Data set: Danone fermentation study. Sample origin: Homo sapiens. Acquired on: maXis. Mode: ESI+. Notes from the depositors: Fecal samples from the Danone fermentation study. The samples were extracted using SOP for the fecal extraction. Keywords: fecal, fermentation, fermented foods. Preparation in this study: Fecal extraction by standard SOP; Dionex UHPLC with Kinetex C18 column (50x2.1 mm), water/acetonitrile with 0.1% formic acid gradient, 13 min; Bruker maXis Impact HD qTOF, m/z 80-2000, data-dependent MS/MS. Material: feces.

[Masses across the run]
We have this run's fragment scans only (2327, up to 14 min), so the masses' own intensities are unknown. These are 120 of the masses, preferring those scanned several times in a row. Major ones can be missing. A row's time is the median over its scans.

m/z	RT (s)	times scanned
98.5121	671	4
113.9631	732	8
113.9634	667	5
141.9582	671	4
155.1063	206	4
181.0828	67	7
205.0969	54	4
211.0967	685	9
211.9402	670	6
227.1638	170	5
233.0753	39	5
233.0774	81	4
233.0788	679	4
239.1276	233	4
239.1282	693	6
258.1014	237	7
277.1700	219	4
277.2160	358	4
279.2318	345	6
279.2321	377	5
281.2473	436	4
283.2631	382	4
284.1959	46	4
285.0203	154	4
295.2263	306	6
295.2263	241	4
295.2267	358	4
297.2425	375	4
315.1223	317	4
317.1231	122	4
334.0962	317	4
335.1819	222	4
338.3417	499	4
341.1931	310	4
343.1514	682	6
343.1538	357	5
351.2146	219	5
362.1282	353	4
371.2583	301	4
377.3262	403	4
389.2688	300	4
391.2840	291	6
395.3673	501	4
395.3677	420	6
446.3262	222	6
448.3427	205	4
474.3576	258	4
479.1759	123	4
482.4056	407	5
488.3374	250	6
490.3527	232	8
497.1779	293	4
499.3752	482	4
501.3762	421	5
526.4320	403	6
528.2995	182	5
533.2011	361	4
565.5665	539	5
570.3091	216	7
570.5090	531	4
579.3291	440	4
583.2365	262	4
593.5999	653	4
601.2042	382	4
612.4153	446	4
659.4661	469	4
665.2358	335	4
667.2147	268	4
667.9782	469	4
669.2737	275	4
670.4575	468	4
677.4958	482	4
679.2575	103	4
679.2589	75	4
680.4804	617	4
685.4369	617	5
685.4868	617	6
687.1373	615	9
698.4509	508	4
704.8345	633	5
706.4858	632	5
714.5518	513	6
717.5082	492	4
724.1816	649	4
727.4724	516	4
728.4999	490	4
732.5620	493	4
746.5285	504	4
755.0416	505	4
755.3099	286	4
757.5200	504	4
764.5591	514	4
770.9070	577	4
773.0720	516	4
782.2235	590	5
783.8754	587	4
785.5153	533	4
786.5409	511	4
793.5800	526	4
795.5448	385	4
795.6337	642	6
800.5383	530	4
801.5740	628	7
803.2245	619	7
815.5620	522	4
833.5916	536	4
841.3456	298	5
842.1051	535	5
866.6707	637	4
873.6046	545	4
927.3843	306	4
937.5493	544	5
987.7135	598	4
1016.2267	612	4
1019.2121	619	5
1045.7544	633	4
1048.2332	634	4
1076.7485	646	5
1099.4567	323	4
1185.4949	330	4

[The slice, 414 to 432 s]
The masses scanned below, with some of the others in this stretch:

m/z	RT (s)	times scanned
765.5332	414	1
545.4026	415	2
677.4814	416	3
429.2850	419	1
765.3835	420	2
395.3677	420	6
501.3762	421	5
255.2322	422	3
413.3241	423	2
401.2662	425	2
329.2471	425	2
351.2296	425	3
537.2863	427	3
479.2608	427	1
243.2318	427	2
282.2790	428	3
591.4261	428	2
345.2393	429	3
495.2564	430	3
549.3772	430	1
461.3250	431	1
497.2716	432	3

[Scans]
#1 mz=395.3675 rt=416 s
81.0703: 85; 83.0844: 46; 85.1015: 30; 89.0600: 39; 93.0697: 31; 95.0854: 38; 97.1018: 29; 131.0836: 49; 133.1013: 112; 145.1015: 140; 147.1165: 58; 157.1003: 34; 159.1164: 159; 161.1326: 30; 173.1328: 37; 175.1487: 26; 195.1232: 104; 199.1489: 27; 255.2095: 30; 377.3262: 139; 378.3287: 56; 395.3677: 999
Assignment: Ion formula probably C29H47+. A better scan would help confirm this.
Peak formulas, by exact mass:
  m/z 81.0703 C6H9+
  m/z 85.1015 C6H13+
  m/z 93.0697 C7H9+
  m/z 95.0854 C7H11+
  m/z 97.1018 C7H13+
  m/z 133.1013 C10H13+
  m/z 145.1015 C11H13+
  m/z 147.1165 C11H15+
  m/z 157.1003 C12H13+
  m/z 159.1164 C12H15+
  m/z 161.1326 C12H17+
  m/z 173.1328 C13H17+
  m/z 175.1487 C13H19+
  m/z 199.1489 C15H19+
  m/z 255.2095 C19H27+
  m/z 395.3677 precursor
Possible structures (probability):
  11% Ikshusterol, CCC(CCC(C)C1CCC2C3C(O)C=C4CC(O)CCC4(C)C3CCC12C)C(C)C as [M+H-2H2O]+
  8% CCC(CCC(C)C1CCC2C3C=CC4=CC=CCC4(C)C3CCC12C)C(C)C as [M+H]+
  5% CC=C(CCC(C)C1CCC2C3CC=C4C=CCCC4(C)C3CCC12C)C(C)C as [M+H]+
  76% not listed

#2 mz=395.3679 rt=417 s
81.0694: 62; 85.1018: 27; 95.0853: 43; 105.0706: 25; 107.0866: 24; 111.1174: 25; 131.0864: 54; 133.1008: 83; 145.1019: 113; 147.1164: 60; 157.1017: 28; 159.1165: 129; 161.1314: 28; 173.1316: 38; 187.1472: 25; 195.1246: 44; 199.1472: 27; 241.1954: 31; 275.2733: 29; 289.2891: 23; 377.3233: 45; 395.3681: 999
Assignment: Ion formula probably C29H47+. Likely class: Steroids and steroid derivatives.
Peak formulas, by exact mass:
  m/z 81.0694 C6H9+
  m/z 85.1018 C6H13+
  m/z 95.0853 C7H11+
  m/z 105.0706 C8H9+
  m/z 111.1174 C8H15+
  m/z 131.0864 C10H11+
  m/z 133.1008 C10H13+
  m/z 145.1019 C11H13+
  m/z 147.1164 C11H15+
  m/z 157.1017 C12H13+
  m/z 159.1165 C12H15+
  m/z 161.1314 C12H17+
  m/z 173.1316 C13H17+
  m/z 187.1472 C14H19+
  m/z 199.1472 C15H19+
  m/z 241.1954 C18H25+
  m/z 275.2733 C20H35+
  m/z 289.2891 C21H37+
  m/z 395.3681 precursor
Possible structures (probability):
  19% Ikshusterol, CCC(CCC(C)C1CCC2C3C(O)C=C4CC(O)CCC4(C)C3CCC12C)C(C)C as [M+H-2H2O]+
  4% Stigmast-4-ene-3,6-diol, CCC(CCC(C)C1CCC2C3CC(O)C4=CC(O)CCC4(C)C3CCC12C)C(C)C as [M+H-2H2O]+
  4% CCC(CCC(C)C1CCC2C3C=CC4=CC=CCC4(C)C3CCC12C)C(C)C as [M+H]+
  73% not listed

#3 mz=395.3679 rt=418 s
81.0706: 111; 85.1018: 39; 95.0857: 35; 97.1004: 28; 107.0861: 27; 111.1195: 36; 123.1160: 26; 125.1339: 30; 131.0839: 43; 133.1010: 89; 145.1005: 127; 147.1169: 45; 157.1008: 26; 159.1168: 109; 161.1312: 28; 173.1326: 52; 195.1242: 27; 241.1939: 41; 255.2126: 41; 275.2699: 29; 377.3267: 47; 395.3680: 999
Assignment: Ion formula probably C29H47+. Likely class: Steroids and steroid derivatives.
Peak formulas, by exact mass:
  m/z 81.0706 C6H9+
  m/z 85.1018 C6H13+
  m/z 95.0857 C7H11+
  m/z 97.1004 C7H13+
  m/z 107.0861 C8H11+
  m/z 123.1160 C9H15+
  m/z 133.1010 C10H13+
  m/z 145.1005 C11H13+
  m/z 147.1169 C11H15+
  m/z 157.1008 C12H13+
  m/z 159.1168 C12H15+
  m/z 173.1326 C13H17+
  m/z 241.1939 C18H25+
  m/z 395.3680 precursor
Possible structures (probability):
  19% Ikshusterol, CCC(CCC(C)C1CCC2C3C(O)C=C4CC(O)CCC4(C)C3CCC12C)C(C)C as [M+H-2H2O]+
  4% Stigmast-4-ene-3,6-diol, CCC(CCC(C)C1CCC2C3CC(O)C4=CC(O)CCC4(C)C3CCC12C)C(C)C as [M+H-2H2O]+
  4% CCC(CCC(C)C1CCC2C3C=CC4=CC=CCC4(C)C3CCC12C)C(C)C as [M+H]+
  73% not listed

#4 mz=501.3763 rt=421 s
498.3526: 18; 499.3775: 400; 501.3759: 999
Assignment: Ion formula probably C26H54NaO7+. This ion alone may not settle the call.

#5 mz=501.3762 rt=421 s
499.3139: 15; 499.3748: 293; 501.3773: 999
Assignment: Ion formula probably C26H54NaO7+. This ion alone may not settle the call.

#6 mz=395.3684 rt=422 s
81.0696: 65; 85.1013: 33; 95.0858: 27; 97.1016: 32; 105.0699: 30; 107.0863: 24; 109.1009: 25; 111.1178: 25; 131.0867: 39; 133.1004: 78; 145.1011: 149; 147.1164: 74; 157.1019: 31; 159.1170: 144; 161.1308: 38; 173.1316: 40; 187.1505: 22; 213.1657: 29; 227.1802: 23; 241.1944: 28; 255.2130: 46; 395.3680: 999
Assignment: Ion formula probably C29H47+. Likely class: Steroids and steroid derivatives.
Peak formulas, by exact mass:
  m/z 81.0696 C6H9+
  m/z 85.1013 C6H13+
  m/z 95.0858 C7H11+
  m/z 97.1016 C7H13+
  m/z 105.0699 C8H9+
  m/z 107.0863 C8H11+
  m/z 109.1009 C8H13+
  m/z 133.1004 C10H13+
  m/z 145.1011 C11H13+
  m/z 147.1164 C11H15+
  m/z 157.1019 C12H13+
  m/z 159.1170 C12H15+
  m/z 173.1316 C13H17+
  m/z 227.1802 C17H23+
  m/z 241.1944 C18H25+
  m/z 395.3680 precursor
Possible structures (probability):
  19% Ikshusterol, CCC(CCC(C)C1CCC2C3C(O)C=C4CC(O)CCC4(C)C3CCC12C)C(C)C as [M+H-2H2O]+
  4% Stigmast-4-ene-3,6-diol, CCC(CCC(C)C1CCC2C3CC(O)C4=CC(O)CCC4(C)C3CCC12C)C(C)C as [M+H-2H2O]+
  4% CCC(CCC(C)C1CCC2C3C=CC4=CC=CCC4(C)C3CCC12C)C(C)C as [M+H]+
  73% not listed

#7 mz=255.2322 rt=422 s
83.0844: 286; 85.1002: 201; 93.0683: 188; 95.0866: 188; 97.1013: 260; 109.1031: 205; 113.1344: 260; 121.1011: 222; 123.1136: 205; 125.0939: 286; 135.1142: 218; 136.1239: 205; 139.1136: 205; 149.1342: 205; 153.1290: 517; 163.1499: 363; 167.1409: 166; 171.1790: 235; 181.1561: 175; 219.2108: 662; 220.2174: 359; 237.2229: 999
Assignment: Composition C16H31O2+; not identified further. Much of the strong signal is not assigned to this ion.

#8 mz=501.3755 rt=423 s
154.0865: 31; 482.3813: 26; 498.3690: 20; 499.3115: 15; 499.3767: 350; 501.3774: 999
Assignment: Ion formula probably C26H54NaO7+. This ion alone may not settle the call.

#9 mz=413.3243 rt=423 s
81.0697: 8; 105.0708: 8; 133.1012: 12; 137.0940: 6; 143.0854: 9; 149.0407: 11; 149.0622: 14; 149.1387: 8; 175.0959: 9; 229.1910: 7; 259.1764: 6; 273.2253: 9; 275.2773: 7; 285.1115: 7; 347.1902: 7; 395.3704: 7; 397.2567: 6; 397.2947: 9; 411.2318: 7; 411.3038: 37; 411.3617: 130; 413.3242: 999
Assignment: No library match. No formula scored well. By mass alone: 143.0854 C11H11+, 133.1012 C10H13+, 81.0697 C6H9+.

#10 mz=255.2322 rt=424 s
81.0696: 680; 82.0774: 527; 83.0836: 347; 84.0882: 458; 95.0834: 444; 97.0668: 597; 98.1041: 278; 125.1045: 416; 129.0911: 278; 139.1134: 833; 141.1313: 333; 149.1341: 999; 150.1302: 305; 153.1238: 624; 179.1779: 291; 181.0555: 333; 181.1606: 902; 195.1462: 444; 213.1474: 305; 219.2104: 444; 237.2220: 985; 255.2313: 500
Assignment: Composition C16H31O2+; not identified further. Much of the strong signal is not assigned to this ion.

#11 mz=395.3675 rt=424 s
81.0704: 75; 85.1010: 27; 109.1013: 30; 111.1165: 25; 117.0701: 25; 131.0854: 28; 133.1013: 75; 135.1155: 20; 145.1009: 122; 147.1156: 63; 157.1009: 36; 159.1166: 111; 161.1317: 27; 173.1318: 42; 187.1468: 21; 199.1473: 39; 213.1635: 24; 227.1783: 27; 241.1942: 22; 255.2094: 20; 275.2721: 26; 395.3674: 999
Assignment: Ion formula probably C29H47+. Likely class: Steroids and steroid derivatives.
Peak formulas, by exact mass:
  m/z 81.0704 C6H9+
  m/z 85.1010 C6H13+
  m/z 109.1013 C8H13+
  m/z 111.1165 C8H15+
  m/z 117.0701 C9H9+
  m/z 131.0854 C10H11+
  m/z 133.1013 C10H13+
  m/z 145.1009 C11H13+
  m/z 157.1009 C12H13+
  m/z 159.1166 C12H15+
  m/z 161.1317 C12H17+
  m/z 173.1318 C13H17+
  m/z 199.1473 C15H19+
  m/z 213.1635 C16H21+
  m/z 227.1783 C17H23+
  m/z 241.1942 C18H25+
  m/z 255.2094 C19H27+
  m/z 275.2721 C20H35+
  m/z 395.3674 precursor
Possible structures (probability):
  19% Ikshusterol, CCC(CCC(C)C1CCC2C3C(O)C=C4CC(O)CCC4(C)C3CCC12C)C(C)C as [M+H-2H2O]+
  4% Stigmast-4-ene-3,6-diol, CCC(CCC(C)C1CCC2C3CC(O)C4=CC(O)CCC4(C)C3CCC12C)C(C)C as [M+H-2H2O]+
  4% CCC(CCC(C)C1CCC2C3C=CC4=CC=CCC4(C)C3CCC12C)C(C)C as [M+H]+
  73% not listed

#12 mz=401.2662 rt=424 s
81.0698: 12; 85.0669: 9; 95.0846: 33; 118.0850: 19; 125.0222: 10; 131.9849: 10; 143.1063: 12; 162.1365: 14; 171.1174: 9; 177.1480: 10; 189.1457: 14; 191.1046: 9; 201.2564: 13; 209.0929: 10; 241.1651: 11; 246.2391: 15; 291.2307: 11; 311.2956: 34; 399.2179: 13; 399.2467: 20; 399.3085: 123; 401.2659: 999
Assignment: Composition C23H38NaO4+; not identified further. This ion alone may not settle the call.

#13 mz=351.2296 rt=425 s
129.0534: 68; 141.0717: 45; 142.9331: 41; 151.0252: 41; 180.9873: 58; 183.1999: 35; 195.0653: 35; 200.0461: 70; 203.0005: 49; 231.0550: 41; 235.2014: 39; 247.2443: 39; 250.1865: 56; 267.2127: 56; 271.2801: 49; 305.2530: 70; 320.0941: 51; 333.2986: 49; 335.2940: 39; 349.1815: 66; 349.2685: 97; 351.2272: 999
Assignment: Composition C22H32NaO2+; not identified further. This ion alone may not settle the call.

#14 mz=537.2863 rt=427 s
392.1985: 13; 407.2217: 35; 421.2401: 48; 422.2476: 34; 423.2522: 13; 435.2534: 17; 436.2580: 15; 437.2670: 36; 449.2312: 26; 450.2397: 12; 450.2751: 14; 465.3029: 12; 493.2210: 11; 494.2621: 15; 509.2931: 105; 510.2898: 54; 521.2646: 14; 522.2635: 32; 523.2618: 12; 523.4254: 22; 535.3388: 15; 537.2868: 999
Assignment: Likely formula C33H36N4O3 ([M+H]+, ion C33H37N4O3+). Likely class: Tetrapyrroles and derivatives.
Peak formulas, by exact mass:
  m/z 407.2217 C27H27N4+
  m/z 422.2476 C30H32NO+
  m/z 435.2534 C29H31N4+
  m/z 449.2312 C29H29N4O+
  m/z 450.2397 C29H30N4O+•
  m/z 465.3029 C31H37N4+
  m/z 493.2210 C30H29N4O3+
  m/z 509.2931 C32H37N4O2+
  m/z 521.2646 C33H35N3O3+•
  m/z 522.2635 C32H34N4O3+•
  m/z 537.2868 precursor

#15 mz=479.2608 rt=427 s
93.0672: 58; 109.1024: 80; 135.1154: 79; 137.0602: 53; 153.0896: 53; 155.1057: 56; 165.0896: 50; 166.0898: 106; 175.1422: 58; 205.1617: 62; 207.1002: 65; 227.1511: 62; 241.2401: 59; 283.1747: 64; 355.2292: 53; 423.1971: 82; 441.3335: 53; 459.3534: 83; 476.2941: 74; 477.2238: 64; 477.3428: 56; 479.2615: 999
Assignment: Ion formula probably C24H40NaO8+. A better scan would help confirm this.

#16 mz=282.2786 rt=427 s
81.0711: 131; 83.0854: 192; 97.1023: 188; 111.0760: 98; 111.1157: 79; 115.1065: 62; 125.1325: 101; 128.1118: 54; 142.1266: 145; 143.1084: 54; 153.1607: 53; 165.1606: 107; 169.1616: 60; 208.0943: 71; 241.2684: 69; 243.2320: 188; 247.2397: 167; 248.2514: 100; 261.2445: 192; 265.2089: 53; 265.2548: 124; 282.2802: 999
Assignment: Composition C18H36NO+; not identified further.

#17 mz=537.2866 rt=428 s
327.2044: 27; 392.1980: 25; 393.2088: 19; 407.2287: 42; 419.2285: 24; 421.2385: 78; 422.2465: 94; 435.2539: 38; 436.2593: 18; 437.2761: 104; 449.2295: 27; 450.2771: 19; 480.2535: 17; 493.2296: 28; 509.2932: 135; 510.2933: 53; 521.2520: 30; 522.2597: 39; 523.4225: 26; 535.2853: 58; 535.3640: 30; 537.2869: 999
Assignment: Likely formula C33H36N4O3 ([M+H]+, ion C33H37N4O3+). Likely class: Tetrapyrroles and derivatives.
Peak formulas, by exact mass:
  m/z 392.1980 C23H26N3O3+
  m/z 421.2385 C28H29N4+
  m/z 422.2465 C30H32NO+
  m/z 435.2539 C29H31N4+
  m/z 480.2535 C32H34NO3+
  m/z 509.2932 C32H37N4O2+
  m/z 521.2520 C32H33N4O3+
  m/z 522.2597 C32H34N4O3+•
  m/z 537.2869 precursor

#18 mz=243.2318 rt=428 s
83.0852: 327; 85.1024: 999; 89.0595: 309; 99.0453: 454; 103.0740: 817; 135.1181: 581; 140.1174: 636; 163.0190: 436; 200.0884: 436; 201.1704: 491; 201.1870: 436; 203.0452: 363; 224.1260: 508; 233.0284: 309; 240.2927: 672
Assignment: Likely formula C15H30O2 ([M+H]+, ion C15H31O2+).

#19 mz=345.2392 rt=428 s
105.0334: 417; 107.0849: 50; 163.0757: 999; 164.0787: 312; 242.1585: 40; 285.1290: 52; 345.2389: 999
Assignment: Ion formula probably C20H34NaO3+. A better scan would help confirm this.
Peak formulas, by exact mass:
  m/z 105.0334 C7H5O+
  m/z 107.0849 C8H11+
  m/z 163.0757 C10H11O2+
  m/z 345.2389 precursor

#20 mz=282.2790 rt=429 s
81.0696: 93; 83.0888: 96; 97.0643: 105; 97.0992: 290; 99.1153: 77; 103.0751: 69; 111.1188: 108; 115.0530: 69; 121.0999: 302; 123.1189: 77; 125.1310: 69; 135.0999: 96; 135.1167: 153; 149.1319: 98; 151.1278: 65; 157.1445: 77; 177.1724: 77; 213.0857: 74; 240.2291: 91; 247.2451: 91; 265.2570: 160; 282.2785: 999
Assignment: Composition C18H36NO+; not identified further.

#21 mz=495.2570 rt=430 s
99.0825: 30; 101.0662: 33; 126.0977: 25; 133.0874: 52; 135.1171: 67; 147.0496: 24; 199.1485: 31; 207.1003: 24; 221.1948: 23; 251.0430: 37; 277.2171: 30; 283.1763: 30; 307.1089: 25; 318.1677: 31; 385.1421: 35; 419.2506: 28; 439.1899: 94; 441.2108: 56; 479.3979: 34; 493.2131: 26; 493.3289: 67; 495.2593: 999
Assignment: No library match. No formula scored well. By mass alone: 135.1171 C10H15+.

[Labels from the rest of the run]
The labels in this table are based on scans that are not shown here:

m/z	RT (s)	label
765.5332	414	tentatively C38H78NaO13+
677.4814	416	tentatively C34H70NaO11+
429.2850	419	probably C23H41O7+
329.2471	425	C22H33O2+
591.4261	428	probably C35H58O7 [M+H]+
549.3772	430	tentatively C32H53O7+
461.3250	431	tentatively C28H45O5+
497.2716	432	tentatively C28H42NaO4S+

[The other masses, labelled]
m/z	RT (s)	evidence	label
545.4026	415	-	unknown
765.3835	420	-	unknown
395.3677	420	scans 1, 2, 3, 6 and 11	tentatively C29H47+
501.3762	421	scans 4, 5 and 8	tentatively C26H54NaO7+
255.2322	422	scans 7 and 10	probably C16H31O2+ (the spectrum may be mixed)
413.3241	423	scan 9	unknown
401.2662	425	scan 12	probably C23H38NaO4+
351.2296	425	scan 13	probably C22H32NaO2+
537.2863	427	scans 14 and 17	probably C33H36N4O3 [M+H]+
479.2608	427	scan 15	tentatively C24H40NaO8+
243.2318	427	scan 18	probably C15H30O2 [M+H]+
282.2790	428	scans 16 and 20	probably C18H36NO+
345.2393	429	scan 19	tentatively C20H34NaO3+
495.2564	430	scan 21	unknown